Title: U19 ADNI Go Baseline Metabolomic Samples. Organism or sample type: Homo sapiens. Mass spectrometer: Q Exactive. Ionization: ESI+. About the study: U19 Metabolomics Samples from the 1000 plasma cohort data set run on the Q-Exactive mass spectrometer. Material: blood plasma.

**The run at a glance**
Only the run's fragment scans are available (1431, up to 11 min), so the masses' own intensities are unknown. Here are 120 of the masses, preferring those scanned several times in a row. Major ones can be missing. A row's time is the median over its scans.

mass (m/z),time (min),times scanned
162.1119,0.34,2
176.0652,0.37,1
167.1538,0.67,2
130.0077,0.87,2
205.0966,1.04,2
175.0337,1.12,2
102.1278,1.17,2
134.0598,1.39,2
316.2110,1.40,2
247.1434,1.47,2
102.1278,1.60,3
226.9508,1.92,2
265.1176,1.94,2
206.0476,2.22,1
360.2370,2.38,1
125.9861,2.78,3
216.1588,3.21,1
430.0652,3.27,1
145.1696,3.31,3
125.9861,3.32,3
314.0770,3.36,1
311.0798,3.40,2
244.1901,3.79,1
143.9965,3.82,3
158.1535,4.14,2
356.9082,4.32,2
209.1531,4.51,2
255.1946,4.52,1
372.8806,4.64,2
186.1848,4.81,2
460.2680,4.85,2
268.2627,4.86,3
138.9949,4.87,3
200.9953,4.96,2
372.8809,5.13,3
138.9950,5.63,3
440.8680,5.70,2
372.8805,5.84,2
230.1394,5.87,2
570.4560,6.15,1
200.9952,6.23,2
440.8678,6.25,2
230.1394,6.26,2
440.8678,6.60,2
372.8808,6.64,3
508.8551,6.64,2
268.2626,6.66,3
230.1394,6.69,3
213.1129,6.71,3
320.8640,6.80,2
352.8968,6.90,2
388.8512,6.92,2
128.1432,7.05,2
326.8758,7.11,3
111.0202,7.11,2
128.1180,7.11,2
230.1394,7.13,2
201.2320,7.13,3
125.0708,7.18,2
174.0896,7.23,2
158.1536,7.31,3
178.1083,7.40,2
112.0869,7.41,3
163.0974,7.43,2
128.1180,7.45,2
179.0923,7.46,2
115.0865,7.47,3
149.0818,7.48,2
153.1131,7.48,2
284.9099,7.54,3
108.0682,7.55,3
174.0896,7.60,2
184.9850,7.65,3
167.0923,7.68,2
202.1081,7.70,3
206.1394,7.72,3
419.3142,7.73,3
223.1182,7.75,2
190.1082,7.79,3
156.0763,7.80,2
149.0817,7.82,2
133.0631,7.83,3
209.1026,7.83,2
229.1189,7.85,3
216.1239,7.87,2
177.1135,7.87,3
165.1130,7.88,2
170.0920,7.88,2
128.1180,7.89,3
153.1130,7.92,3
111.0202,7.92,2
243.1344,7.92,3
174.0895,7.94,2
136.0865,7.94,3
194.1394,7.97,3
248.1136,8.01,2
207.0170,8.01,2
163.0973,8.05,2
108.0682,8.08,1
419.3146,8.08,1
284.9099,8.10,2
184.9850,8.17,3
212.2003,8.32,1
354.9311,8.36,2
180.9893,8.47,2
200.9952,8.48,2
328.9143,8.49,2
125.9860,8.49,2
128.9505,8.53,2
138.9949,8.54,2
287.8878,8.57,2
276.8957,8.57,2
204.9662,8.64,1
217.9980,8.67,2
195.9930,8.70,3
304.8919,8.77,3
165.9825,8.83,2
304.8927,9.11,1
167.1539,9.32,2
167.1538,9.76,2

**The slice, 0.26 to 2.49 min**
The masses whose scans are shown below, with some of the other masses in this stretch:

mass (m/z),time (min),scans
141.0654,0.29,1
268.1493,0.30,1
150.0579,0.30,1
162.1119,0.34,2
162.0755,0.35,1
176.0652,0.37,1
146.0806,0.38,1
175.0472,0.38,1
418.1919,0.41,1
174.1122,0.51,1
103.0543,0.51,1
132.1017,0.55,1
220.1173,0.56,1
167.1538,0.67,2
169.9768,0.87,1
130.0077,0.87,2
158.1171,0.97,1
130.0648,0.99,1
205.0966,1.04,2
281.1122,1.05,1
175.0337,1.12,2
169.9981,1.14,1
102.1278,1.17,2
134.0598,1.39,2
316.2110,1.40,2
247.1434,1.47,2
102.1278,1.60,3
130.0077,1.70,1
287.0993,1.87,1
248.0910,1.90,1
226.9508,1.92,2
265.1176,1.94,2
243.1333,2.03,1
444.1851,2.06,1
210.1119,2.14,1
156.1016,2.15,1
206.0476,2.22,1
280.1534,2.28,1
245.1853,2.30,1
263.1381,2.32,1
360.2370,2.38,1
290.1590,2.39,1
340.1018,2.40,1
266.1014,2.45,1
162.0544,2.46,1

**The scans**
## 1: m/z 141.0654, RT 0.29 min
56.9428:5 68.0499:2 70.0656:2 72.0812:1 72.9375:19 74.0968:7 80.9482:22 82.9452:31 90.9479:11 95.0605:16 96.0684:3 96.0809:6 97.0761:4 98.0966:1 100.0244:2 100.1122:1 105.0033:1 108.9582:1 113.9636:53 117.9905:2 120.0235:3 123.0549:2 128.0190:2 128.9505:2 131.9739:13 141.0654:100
Tentative composition C6H9N2O2+. Much of the strong signal is not assigned to this ion.

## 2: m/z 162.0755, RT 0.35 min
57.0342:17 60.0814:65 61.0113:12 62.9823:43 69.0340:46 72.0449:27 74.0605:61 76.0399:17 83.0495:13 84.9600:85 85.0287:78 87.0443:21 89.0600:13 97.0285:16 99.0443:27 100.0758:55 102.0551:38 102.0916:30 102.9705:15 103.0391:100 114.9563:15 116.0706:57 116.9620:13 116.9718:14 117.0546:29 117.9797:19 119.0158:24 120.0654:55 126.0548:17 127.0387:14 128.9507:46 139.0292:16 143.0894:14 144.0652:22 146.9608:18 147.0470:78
Likely formula C6H11NO4 ([M+H]+, ion C6H12NO4+).
Annotated peaks:
m/z 144.0652 C6H10NO3+ (H2O lost)
m/z 127.0387 C6H7O3+ (H2O + NH3 lost)
m/z 126.0548 C6H8NO2+ (2 H2O lost)
m/z 120.0654 C4H10NO3+ (C2H2O lost)
m/z 117.0546 C5H9O3+ (CH3NO lost)
m/z 116.0706 C5H10NO2+ (CH2O2 lost)
m/z 103.0391 C4H7O3+ (C2H5NO lost)
m/z 102.0551 C4H8NO2+ (C2H4O2 lost)
m/z 100.0758 C5H10NO+ (CH2O3 lost)
m/z 99.0443 C5H7O2+ (CH5NO2 lost)
m/z 97.0285 C5H5O2+
m/z 89.0600 C4H9O2+ (C2H3NO2 lost)
m/z 87.0443 C4H7O2+ (C2H5NO2 lost)
m/z 85.0287 C4H5O2+ (C2H7NO2 lost)
m/z 83.0495 C5H7O+ (CH5NO3 lost)
m/z 76.0399 C2H6NO2+ (C4H6O2 lost)
m/z 74.0605 C3H8NO+ (C3H4O3 lost)
m/z 72.0449 C3H6NO+ (C3H6O3 lost)
m/z 69.0340 C4H5O+ (C2H7NO3 lost)
m/z 60.0814 C3H10N+
m/z 57.0342 C3H5O+

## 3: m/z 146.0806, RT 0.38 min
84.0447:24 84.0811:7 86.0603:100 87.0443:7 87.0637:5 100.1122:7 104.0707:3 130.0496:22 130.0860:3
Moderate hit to 4-acetamidobutanoate, CC(=O)NCCCC(=O)O; C6H11NO3 as [M+H]+. The formula is firmer than the structure. Belongs to Organic acids and derivatives > Carboxylic acids and derivatives.
Annotated peaks:
m/z 104.0707 C4H10NO2+ (C2H2O lost)
m/z 87.0443 C4H7O2+ (C2H5NO lost)
m/z 86.0603 C4H8NO+ (C2H4O2 lost)
m/z 84.0811 C5H10N+ (CH2O3 lost)

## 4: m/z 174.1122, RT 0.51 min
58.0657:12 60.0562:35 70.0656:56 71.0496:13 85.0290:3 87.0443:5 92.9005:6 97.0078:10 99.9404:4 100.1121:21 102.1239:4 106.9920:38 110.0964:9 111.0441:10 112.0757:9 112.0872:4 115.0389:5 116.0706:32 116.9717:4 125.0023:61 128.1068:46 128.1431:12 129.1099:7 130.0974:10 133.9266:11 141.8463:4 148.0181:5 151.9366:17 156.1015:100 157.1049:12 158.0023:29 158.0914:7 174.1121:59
Likely formula C8H15NO3 ([M+H]+, ion C8H16NO3+).
Annotated peaks:
m/z 174.1121 C8H16NO3+ (precursor)
m/z 156.1015 C8H14NO2+ (H2O lost)
m/z 128.1068 C7H14NO+ (CH2O2 lost)
m/z 116.0706 C5H10NO2+ (C3H6O lost)
m/z 115.0389 C5H7O3+ (C3H9N lost)
m/z 112.0757 C6H10NO+ (C2H6O2 lost)
m/z 111.0441 C6H7O2+
m/z 110.0964 C7H12N+ (CH2O2 + H2O lost)
m/z 100.1121 C6H14N+ (C2H2O3 lost)
m/z 87.0443 C4H7O2+ (C4H9NO lost)
m/z 71.0496 C4H7O+
m/z 70.0656 C4H8N+
m/z 58.0657 C3H8N+

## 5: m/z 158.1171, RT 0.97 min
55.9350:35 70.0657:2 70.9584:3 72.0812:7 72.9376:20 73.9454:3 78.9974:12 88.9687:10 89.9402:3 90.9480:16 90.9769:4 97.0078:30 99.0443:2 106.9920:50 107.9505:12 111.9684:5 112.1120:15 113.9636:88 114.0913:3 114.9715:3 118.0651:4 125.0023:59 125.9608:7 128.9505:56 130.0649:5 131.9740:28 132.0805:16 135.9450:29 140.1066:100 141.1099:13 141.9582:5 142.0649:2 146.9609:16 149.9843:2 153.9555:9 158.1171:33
Composition C8H16NO2+; not identified further. Much of the strong signal is not assigned to this ion.

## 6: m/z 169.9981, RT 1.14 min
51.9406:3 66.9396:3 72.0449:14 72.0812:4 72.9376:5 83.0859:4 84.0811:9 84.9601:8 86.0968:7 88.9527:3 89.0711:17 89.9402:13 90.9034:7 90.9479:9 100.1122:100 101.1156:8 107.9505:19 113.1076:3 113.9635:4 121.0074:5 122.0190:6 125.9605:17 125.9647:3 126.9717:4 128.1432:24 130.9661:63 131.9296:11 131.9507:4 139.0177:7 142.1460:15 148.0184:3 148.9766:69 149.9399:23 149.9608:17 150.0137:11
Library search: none. No confident formula.

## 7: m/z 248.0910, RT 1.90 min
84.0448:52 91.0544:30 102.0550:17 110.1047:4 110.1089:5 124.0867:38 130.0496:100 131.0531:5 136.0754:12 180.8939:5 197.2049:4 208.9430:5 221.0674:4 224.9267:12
Composition C13H14NO4+; not identified further. Class: Carboxylic acids and derivatives.
Annotated peaks:
m/z 136.0754 C8H10NO+
m/z 130.0496 C5H8NO3+
m/z 102.0550 C4H8NO2+
m/z 91.0544 C7H7+
m/z 84.0448 C4H6NO+

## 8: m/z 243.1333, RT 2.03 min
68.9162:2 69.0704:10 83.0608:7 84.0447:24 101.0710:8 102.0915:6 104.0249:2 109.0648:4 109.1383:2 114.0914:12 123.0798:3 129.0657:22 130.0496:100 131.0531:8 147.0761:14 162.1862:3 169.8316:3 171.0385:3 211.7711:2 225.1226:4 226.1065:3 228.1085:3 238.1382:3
Likely formula C11H18N2O4 ([M+H]+, ion C11H19N2O4+). Class: Carboxylic acids and derivatives.
Annotated peaks:
m/z 147.0761 C5H11N2O3+ (C6H8O lost)
m/z 130.0496 C5H8NO3+
m/z 129.0657 C5H9N2O2+
m/z 114.0914 C6H12NO+
m/z 102.0915 C5H12NO+
m/z 101.0710 C4H9N2O+
m/z 84.0447 C4H6NO+
m/z 83.0608 C4H7N2+
m/z 69.0704 C5H9+

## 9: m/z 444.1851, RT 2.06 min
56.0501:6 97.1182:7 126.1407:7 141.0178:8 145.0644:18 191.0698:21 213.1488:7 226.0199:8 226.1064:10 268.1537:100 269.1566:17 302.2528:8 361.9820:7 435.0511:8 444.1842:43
Tentatively CC(C)NCC(COc1ccc(CC(=O)O)cc1)OC1OC(C(=O)O)C(O)C(O)C1O or a related isomer (C20H29NO10, [M+H]+). Class: Organooxygen compounds.
Annotated peaks:
m/z 444.1842 C20H30NO10+ (precursor)
m/z 268.1537 C14H22NO4+
m/z 226.1064 C11H16NO4+
m/z 226.0199 C5H8NO9+
m/z 213.1488 C12H21O3+
m/z 191.0698 C11H11O3+
m/z 145.0644 C10H9O+
m/z 141.0178 C6H5O4+
m/z 56.0501 C3H6N+

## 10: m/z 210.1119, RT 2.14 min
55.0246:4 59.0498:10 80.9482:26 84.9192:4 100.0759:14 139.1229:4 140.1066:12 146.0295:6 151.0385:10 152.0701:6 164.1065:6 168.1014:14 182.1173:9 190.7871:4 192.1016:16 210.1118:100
Composition C11H16NO3+; not identified further.
Annotated peaks:
m/z 210.1118 C11H16NO3+ (precursor)
m/z 192.1016 C11H14NO2+ (H2O lost)
m/z 182.1173 C10H16NO2+ (CO lost)
m/z 168.1014 C9H14NO2+ (C2H2O lost)
m/z 164.1065 C10H14NO+ (CH2O2 lost)
m/z 152.0701 C8H10NO2+ (C3H6O lost)
m/z 151.0385 C8H7O3+ (C3H9N lost)
m/z 140.1066 C8H14NO+ (C3H2O2 lost)
m/z 100.0759 C5H10NO+
m/z 59.0498 C3H7O+

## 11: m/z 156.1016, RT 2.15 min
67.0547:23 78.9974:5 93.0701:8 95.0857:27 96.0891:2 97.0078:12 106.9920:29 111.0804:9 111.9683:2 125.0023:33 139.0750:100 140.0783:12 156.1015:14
Composition C8H14NO2+; not identified further.
Annotated peaks:
m/z 156.1015 C8H14NO2+ (precursor)
m/z 139.0750 C8H11O2+ (NH3 lost)
m/z 111.0804 C7H11O+ (CH3NO lost)
m/z 95.0857 C7H11+ (CH3NO2 lost)
m/z 93.0701 C7H9+ (CH5NO2 lost)
m/z 67.0547 C5H7+ (C3H7NO2 lost)

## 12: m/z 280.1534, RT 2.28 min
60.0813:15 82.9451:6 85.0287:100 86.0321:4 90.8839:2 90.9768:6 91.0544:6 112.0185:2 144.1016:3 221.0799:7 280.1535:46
Putatively Phenylacetyl-carnitine (C15H22NO4, [M]+): C[N+](C)(C)CC(CC(=O)O)OC(=O)Cc1ccccc1.
Annotated peaks:
m/z 280.1535 C15H22NO4+ (precursor)
m/z 221.0799 C12H13O4+ (C3H9N lost)
m/z 144.1016 C7H14NO2+
m/z 91.0544 C7H7+ benzyl/tropylium
m/z 85.0287 C4H5O2+ acylcarnitine marker
m/z 60.0813 C3H10N+ protonated trimethylamine

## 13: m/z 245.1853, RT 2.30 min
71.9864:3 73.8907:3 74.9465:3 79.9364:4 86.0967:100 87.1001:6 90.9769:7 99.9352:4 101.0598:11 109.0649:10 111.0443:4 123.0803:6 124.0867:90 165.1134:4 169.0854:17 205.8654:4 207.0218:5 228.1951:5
[M+H]+ of C12H24N2O3; probably Leucylleucine, CC(C)CC(N)C(=O)NC(CC(C)C)C(=O)O or a near isomer. Class: Carboxylic acids and derivatives.
Annotated peaks:
m/z 123.0803 C8H11O+
m/z 109.0649 C7H9O+
m/z 101.0598 C5H9O2+
m/z 86.0967 C5H12N+
Chance of each structure for C12H24N2O3 [M+H]+:
Leucylleucine, CC(C)CC(N)C(=O)NC(CC(C)C)C(=O)O 0.50
H-Leu-Ile-OH, CCC(C)C(NC(=O)C(N)CC(C)C)C(=O)O 0.05
H-Ile-Leu-OH, CCC(C)C(N)C(=O)NC(CC(C)C)C(=O)O 0.04
Isoleucylisoleucine, CCC(C)C(N)C(=O)NC(C(=O)O)C(C)CC 0.03
not listed 0.38

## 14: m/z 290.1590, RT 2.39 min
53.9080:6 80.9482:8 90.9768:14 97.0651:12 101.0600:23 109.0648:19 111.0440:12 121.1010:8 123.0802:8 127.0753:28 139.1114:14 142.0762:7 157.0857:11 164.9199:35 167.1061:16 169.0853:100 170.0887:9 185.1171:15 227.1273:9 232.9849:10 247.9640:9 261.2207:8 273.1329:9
Likely formula C13H20O6 ([M+NH4]+, ion C13H24NO6+).
Annotated peaks:
m/z 273.1329 C13H21O6+ (NH3 lost)
m/z 227.1273 C12H19O4+ (CH5NO2 lost)
m/z 185.1171 C10H17O3+
m/z 169.0853 C9H13O3+
m/z 167.1061 C10H15O2+
m/z 157.0857 C8H13O3+
m/z 139.1114 C9H15O+
m/z 127.0753 C7H11O2+
m/z 123.0802 C8H11O+
m/z 121.1010 C9H13+
m/z 111.0440 C6H7O2+
m/z 109.0648 C7H9O+
m/z 101.0600 C5H9O2+
m/z 97.0651 C6H9O+
Chance of each structure for C13H20O6 [M+NH4]+:
6,8-dioxotridecanedioic acid, O=C(O)CCCCC(=O)CC(=O)CCCCC(=O)O 0.05
CCC1CC(=O)OC(C)CC(=O)OC(C)CC(=O)O1 0.03
CC(C)(CC(=O)CC(=O)CC(C)(C)C(=O)O)C(=O)O (in silico) 0.03
not listed 0.89

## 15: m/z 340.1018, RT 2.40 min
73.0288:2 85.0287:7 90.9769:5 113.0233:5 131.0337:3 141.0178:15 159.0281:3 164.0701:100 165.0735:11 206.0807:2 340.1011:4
Composition C15H18NO8+; not identified further. Class: Organooxygen compounds.
Annotated peaks:
m/z 340.1011 C15H18NO8+ (precursor)
m/z 164.0701 C9H10NO2+
m/z 141.0178 C6H5O4+
m/z 113.0233 C5H5O3+
m/z 85.0287 C4H5O2+

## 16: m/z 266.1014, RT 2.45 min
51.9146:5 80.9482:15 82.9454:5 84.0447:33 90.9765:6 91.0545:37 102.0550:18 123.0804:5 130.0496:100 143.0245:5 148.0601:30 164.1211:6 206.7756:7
[M+H]+, C13H15NO5, O=C(O)CCC(NC(=O)Cc1ccccc1)C(=O)O, N-Phenylacetylglutamic acid [level 2]. Compound class: Organic acids and derivatives > Carboxylic acids and derivatives.
Annotated peaks:
m/z 148.0601 C5H10NO4+
m/z 130.0496 C5H8NO3+
m/z 102.0550 C4H8NO2+
m/z 91.0545 C7H7+ benzyl/tropylium
m/z 84.0447 C4H6NO+

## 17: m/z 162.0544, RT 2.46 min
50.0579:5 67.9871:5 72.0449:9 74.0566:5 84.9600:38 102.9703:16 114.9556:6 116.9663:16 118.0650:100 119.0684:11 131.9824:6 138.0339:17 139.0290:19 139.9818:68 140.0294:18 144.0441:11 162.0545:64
Tentatively Indole-3-carboxylic acid, O=C(O)c1c[nH]c2ccccc12 or a related isomer (C9H7NO2, [M+H]+). Much of the strong signal is not assigned to this ion.

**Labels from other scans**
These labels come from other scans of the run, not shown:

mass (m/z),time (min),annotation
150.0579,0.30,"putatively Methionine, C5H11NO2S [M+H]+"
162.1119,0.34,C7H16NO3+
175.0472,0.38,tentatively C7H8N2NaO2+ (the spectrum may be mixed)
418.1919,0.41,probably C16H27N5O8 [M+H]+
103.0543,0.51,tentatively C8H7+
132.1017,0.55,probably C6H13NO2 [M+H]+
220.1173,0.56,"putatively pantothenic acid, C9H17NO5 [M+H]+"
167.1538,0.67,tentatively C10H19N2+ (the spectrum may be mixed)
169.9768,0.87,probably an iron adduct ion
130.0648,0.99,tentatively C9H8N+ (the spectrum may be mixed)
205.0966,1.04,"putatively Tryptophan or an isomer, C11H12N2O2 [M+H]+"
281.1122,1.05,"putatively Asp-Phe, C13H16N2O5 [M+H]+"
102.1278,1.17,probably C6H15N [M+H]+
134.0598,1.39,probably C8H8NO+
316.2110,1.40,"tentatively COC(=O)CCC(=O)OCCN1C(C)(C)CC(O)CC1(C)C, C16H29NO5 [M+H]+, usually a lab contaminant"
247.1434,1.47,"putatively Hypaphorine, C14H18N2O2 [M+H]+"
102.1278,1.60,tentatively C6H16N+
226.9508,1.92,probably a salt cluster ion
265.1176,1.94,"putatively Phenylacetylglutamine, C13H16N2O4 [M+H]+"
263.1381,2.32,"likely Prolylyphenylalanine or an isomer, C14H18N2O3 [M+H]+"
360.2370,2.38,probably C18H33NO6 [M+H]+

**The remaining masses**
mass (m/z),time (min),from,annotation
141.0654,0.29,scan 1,tentatively C6H9N2O2+ (the spectrum may be mixed)
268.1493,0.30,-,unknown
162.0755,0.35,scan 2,probably C6H11NO4 [M+H]+
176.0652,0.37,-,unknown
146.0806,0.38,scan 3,"tentatively 4-acetamidobutanoate or an isomer, C6H11NO3 [M+H]+"
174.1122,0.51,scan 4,probably C8H15NO3 [M+H]+
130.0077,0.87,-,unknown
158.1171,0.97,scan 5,probably C8H16NO2+ (the spectrum may be mixed)
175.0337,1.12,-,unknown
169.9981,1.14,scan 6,unknown
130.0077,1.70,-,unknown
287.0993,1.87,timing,probably [M+Na]+ of the molecule that gives 265.1176 (putatively Phenylacetylglutamine)
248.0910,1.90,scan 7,C13H14NO4+
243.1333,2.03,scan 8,probably C11H18N2O4 [M+H]+
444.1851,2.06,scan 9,"tentatively CC(C)NCC(COc1ccc(CC(=O)O)cc1)OC1OC(C(=O)O)C(O)C(O)C1O or an isomer, C20H29NO10 [M+H]+"
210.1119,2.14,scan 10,C11H16NO3+
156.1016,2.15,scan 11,C8H14NO2+
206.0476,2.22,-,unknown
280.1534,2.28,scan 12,"putatively Phenylacetyl-carnitine, C15H22NO4 [M]+"
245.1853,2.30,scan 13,"likely Leucylleucine or an isomer, C12H24N2O3 [M+H]+"
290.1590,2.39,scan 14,probably C13H20O6 [M+NH4]+
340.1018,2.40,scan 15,C15H18NO8+
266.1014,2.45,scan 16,"putatively N-Phenylacetylglutamic acid, C13H15NO5 [M+H]+"
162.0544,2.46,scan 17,"tentatively Indole-3-carboxylic acid or an isomer, C9H7NO2 [M+H]+ (the spectrum may be mixed)"

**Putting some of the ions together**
- At 1.94 min, 2 masses probably come from one molecule, putatively Phenylacetylglutamine (C13H16N2O4): 265.1176 [M+H]+ and 287.0993 [M+Na]+.